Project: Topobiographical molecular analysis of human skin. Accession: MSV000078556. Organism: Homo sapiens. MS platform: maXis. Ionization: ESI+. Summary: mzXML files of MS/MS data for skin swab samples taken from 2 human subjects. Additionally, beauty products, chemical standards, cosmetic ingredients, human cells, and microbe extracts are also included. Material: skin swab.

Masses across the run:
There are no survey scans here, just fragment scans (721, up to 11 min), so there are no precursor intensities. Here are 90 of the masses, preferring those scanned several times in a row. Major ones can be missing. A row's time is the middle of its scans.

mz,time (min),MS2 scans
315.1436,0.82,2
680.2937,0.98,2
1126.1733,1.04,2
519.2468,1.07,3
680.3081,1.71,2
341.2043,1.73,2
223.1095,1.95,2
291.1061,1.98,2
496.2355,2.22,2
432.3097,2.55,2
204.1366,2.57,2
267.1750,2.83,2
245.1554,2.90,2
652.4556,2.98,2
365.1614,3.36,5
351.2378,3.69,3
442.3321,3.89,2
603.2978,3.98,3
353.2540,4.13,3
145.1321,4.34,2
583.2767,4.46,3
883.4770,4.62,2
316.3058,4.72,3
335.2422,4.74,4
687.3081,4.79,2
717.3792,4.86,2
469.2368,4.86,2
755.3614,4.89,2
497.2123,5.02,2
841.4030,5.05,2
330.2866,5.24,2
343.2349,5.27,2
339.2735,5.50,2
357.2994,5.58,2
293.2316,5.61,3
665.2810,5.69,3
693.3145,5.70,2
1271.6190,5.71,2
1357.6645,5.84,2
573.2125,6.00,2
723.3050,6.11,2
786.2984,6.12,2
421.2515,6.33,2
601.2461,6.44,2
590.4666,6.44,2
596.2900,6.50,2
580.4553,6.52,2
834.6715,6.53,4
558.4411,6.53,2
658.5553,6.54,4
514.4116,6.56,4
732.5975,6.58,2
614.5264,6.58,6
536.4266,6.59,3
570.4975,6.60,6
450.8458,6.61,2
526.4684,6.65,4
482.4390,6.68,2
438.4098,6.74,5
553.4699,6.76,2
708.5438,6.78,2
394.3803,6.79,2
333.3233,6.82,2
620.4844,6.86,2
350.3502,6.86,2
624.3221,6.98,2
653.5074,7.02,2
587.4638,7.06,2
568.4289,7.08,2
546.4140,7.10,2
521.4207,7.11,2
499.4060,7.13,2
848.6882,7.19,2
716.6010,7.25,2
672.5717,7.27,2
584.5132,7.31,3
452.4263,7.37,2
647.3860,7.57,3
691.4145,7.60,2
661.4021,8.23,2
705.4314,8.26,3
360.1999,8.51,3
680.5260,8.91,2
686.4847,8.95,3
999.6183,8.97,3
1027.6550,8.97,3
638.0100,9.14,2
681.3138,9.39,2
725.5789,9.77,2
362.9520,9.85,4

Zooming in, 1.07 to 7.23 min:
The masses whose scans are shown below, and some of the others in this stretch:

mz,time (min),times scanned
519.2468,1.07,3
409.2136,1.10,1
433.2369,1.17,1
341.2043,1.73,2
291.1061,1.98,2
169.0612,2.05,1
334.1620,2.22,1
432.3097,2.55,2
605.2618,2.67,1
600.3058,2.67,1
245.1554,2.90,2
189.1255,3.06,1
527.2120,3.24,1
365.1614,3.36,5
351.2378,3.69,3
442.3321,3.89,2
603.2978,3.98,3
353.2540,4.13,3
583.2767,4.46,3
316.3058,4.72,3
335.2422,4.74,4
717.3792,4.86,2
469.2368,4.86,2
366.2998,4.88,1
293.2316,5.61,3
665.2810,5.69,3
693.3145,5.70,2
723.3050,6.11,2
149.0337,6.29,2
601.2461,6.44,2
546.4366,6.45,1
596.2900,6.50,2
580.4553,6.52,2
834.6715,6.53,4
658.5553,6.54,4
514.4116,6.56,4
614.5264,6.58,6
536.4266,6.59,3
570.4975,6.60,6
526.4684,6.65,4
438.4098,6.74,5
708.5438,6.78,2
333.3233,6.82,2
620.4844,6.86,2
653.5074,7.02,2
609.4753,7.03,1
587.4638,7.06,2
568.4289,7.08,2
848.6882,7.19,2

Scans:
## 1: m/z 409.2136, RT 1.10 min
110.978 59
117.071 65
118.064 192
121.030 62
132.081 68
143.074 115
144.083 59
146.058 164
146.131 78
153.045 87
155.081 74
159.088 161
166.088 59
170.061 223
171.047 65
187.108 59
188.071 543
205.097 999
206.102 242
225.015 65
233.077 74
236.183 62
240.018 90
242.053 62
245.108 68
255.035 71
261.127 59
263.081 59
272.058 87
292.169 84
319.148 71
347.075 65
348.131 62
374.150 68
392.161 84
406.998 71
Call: Ion formula probably C24H29N2O4+.
Peak formulas, by exact mass: 117.071: C9H9+; 118.064: C8H8N+; 132.081: C9H10N+; 146.058: C9H8NO+; 155.081: C7H11N2O2+; 187.108: C8H15N2O3+; 188.071: C11H10NO2+; 205.097: C11H13N2O2+; 245.108: C17H13N2+; 261.127: C19H17O+; 263.081: C16H11N2O2+; 292.169: C20H22NO+
Ranked candidates for C24H28N2O4 [M+H]+: CC(C)c1ccc(OCCCC(=O)NC(Cc2c[nH]c3ccccc23)C(=O)O)cc1 (0.20); CC(C(=O)NC(Cc1c[nH]c2ccccc12)C(=O)O)c1ccc(CC(C)(C)O)cc1 (in silico) (0.04); none of these (0.76)

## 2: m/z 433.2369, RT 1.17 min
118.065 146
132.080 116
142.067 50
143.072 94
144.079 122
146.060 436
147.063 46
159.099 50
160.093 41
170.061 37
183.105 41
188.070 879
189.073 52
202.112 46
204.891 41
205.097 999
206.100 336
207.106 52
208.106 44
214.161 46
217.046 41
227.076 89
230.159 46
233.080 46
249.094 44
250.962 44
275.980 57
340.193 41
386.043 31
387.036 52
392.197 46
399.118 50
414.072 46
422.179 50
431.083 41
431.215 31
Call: Ion formula probably C23H33N2O6+.
Peak formulas, by exact mass: 118.065: C8H8N+; 132.080: C9H10N+; 144.079: C10H10N+; 146.060: C9H8NO+; 159.099: C8H15O3+; 188.070: C11H10NO2+; 205.097: C11H13N2O2+; 233.080: C13H13O4+

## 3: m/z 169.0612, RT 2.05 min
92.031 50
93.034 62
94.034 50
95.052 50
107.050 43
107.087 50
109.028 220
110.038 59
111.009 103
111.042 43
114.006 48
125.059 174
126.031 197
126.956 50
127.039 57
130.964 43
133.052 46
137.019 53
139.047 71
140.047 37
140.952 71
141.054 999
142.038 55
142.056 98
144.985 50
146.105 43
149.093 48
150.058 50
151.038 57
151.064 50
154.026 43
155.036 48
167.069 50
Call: Ion formula probably C7H9N2O3+.

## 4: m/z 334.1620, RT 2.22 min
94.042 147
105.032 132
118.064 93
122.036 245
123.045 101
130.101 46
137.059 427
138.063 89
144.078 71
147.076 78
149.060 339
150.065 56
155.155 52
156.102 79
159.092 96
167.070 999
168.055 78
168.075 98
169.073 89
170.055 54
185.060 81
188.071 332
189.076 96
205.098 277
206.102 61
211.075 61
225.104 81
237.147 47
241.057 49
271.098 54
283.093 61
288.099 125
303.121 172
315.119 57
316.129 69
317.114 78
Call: Reads as calcium adduct ion (CaC12H31O6Na+).

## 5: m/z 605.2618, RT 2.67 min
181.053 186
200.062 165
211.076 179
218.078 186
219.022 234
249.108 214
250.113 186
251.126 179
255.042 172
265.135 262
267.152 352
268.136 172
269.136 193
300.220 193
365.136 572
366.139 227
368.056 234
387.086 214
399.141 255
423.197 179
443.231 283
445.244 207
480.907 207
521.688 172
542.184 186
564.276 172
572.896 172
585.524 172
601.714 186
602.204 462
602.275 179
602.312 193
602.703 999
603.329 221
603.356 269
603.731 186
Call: Ion formula probably C29H42NaO12+. Another ion of the same compound would help confirm this.

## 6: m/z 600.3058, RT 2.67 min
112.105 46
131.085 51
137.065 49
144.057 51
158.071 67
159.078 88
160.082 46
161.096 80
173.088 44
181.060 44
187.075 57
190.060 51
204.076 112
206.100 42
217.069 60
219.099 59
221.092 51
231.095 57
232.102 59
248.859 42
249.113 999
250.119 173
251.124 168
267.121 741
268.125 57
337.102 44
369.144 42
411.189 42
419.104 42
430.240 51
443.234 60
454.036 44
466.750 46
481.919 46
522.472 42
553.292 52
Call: Ion formula probably C29H46NO12+. A better scan would help confirm this.
Peak formulas, by exact mass: 131.085: C10H11+; 159.078: C11H11O+; 161.096: C11H13O+; 187.075: C12H11O2+; 206.100: C8H16NO5+; 217.069: C9H13O6+; 219.099: C13H15O3+; 221.092: C16H13O+; 249.113: C14H17O4+; 251.124: C14H19O4+; 267.121: C14H19O5+; 430.240: C21H36NO8+

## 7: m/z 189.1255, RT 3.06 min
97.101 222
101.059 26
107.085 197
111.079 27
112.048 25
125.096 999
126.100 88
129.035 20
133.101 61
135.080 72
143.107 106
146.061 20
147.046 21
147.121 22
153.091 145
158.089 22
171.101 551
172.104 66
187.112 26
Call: Ion formula probably C13H17O+. May be an in-source fragment.
Peak formulas, by exact mass: 97.101: C7H13+; 107.085: C8H11+; 125.096: C8H13O+; 133.101: C10H13+; 135.080: C9H11O+

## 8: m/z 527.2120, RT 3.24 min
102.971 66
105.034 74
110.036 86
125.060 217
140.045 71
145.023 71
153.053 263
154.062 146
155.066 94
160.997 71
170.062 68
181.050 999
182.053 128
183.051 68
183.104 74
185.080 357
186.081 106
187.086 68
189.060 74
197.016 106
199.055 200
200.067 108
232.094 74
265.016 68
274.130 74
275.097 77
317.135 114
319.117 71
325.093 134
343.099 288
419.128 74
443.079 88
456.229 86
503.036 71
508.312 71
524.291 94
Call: Ion formula probably C25H35O12+. Another ion of the same compound would help confirm this.
Peak formulas, by exact mass: 105.034: C7H5O+; 125.060: C7H9O2+; 153.053: C8H9O3+; 181.050: C9H9O4+; 185.080: C9H13O4+; 265.016: C8H9O10+; 275.097: C8H19O10+; 317.135: C18H21O5+; 319.117: C17H19O6+; 325.093: C15H17O8+; 343.099: C15H19O9+

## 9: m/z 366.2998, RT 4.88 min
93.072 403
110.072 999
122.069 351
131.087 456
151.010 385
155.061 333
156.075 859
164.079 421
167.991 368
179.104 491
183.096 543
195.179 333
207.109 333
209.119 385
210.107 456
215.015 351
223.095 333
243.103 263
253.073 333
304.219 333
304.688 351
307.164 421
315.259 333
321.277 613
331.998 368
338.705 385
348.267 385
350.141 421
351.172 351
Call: Ion formula probably C22H40NO3+.

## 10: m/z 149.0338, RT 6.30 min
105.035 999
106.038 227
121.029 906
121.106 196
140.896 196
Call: Ion formula probably C7H5N2O2+. A better scan would help confirm this.

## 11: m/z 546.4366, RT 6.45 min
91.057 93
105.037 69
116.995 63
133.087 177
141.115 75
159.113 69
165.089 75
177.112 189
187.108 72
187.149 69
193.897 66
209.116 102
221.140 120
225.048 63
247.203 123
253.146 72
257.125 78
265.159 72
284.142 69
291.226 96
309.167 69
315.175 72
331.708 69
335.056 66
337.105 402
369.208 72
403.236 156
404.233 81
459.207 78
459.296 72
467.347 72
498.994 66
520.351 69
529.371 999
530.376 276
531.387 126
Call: Ion formula probably C30H60NO7+. A better scan would help confirm this. Some main peaks are unassigned, so the spectrum may be mixed.

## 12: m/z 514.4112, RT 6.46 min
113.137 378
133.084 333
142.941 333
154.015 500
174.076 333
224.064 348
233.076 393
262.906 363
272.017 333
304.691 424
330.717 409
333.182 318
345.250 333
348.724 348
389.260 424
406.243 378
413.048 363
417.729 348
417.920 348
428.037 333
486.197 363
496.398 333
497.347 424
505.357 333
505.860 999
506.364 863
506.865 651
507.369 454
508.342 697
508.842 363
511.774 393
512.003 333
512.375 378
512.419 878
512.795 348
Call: Ion formula probably C26H58NO8+. What was isolated is the M+2 isotope of that ion.

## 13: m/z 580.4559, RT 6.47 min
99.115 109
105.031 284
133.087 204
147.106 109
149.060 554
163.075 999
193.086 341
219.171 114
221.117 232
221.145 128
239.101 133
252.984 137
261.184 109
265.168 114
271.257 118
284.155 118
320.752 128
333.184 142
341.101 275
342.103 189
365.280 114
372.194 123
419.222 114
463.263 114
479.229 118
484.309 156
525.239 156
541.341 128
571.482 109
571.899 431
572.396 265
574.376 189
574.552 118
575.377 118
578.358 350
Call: Ion formula probably C34H62NO6+.

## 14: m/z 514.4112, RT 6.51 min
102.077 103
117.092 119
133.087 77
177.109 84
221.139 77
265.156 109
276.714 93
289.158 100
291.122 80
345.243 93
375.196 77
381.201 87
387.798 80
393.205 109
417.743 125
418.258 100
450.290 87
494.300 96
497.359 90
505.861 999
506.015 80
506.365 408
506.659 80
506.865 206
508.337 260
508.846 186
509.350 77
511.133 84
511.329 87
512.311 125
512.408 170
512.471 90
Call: Ion formula probably C26H58NO8+. What was isolated is the M+2 isotope of that ion.

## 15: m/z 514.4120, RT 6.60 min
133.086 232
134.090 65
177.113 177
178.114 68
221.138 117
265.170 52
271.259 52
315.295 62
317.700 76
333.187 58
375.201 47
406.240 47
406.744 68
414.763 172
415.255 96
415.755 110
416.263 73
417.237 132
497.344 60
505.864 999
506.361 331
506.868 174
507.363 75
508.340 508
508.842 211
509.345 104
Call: Ion formula probably C26H58NO8+. What was isolated is the M+2 isotope of that ion.

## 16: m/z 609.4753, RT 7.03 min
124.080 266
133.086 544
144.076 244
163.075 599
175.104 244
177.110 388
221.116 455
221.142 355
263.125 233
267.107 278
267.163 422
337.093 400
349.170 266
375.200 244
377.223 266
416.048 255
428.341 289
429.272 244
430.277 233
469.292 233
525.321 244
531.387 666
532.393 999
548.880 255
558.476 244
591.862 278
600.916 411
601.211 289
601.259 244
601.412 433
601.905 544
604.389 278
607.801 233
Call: Ion formula probably C34H66NaO7+. Another ion of the same compound would help confirm this.

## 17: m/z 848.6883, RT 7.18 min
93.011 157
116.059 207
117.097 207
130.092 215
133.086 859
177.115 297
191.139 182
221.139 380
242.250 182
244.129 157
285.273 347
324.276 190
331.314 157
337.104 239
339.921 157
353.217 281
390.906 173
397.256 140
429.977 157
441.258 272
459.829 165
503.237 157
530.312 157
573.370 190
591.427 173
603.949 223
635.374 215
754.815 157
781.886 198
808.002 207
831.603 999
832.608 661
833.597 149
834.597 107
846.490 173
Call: Ion formula probably C46H94N3O10+. Another ion of the same compound would help confirm this.

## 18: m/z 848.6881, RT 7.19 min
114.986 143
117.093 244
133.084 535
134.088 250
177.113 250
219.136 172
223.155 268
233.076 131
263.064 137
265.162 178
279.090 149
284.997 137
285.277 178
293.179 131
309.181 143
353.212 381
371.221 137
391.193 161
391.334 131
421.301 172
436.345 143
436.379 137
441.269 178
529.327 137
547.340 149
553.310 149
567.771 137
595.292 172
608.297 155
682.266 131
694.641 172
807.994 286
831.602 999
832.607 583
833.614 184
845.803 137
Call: Ion formula probably C46H94N3O10+. Another ion of the same compound would help confirm this.

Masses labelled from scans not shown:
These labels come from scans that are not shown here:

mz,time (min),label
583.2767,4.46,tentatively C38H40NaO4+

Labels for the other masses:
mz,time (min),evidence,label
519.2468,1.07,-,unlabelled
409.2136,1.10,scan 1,tentatively C24H29N2O4+
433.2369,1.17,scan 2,tentatively C23H33N2O6+
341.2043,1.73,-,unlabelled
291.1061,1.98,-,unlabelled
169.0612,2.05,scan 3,tentatively C7H9N2O3+
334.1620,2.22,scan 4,probably a calcium adduct ion
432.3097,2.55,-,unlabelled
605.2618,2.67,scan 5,tentatively C29H42NaO12+
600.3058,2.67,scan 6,tentatively C29H46NO12+
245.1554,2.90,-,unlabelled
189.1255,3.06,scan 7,tentatively C13H17O+
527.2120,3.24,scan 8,tentatively C25H35O12+
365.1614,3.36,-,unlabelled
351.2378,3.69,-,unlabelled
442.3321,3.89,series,"likely an ethoxylated polymer, in a series with steps of C2H4O"
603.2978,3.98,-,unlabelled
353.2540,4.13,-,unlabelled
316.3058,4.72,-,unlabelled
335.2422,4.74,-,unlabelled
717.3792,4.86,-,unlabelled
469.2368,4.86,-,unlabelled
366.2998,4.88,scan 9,tentatively C22H40NO3+
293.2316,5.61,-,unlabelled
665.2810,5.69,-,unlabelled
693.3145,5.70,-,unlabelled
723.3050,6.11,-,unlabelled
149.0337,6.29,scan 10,tentatively C7H5N2O2+
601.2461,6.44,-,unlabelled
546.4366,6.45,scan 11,"tentatively C30H60NO7+ (the spectrum may be mixed), in a PEG-type series, so probably a contaminant"
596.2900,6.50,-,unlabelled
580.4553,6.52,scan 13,"tentatively C34H62NO6+, in a PEG-type series, so probably a contaminant"
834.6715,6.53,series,"likely an ethoxylated polymer, in a series with steps of C2H4O"
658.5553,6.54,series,"likely an ethoxylated polymer, in a series with steps of C2H4O"
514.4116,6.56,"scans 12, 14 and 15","perhaps an isotope peak of C26H58NO8+, in a PEG-type series, so probably a contaminant"
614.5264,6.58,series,"likely an ethoxylated polymer, in a series with steps of C2H4O"
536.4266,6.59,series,"likely an ethoxylated polymer, in a series with steps of C2H4O"
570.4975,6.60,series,"likely an ethoxylated polymer, in a series with steps of C2H4O"
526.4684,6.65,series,"likely an ethoxylated polymer, in a series with steps of C2H4O"
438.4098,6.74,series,"likely an ethoxylated polymer, in a series with steps of C2H4O"
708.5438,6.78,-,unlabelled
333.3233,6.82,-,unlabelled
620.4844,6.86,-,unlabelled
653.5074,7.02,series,"likely an ethoxylated polymer, in a series with steps of C2H4O"
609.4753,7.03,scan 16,"tentatively C34H66NaO7+, in a PEG-type series, so probably a contaminant"
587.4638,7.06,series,"likely an ethoxylated polymer, in a series with steps of C2H4O"
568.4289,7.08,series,"likely an ethoxylated polymer, in a series with steps of C2H4O"
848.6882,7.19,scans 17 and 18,tentatively C46H94N3O10+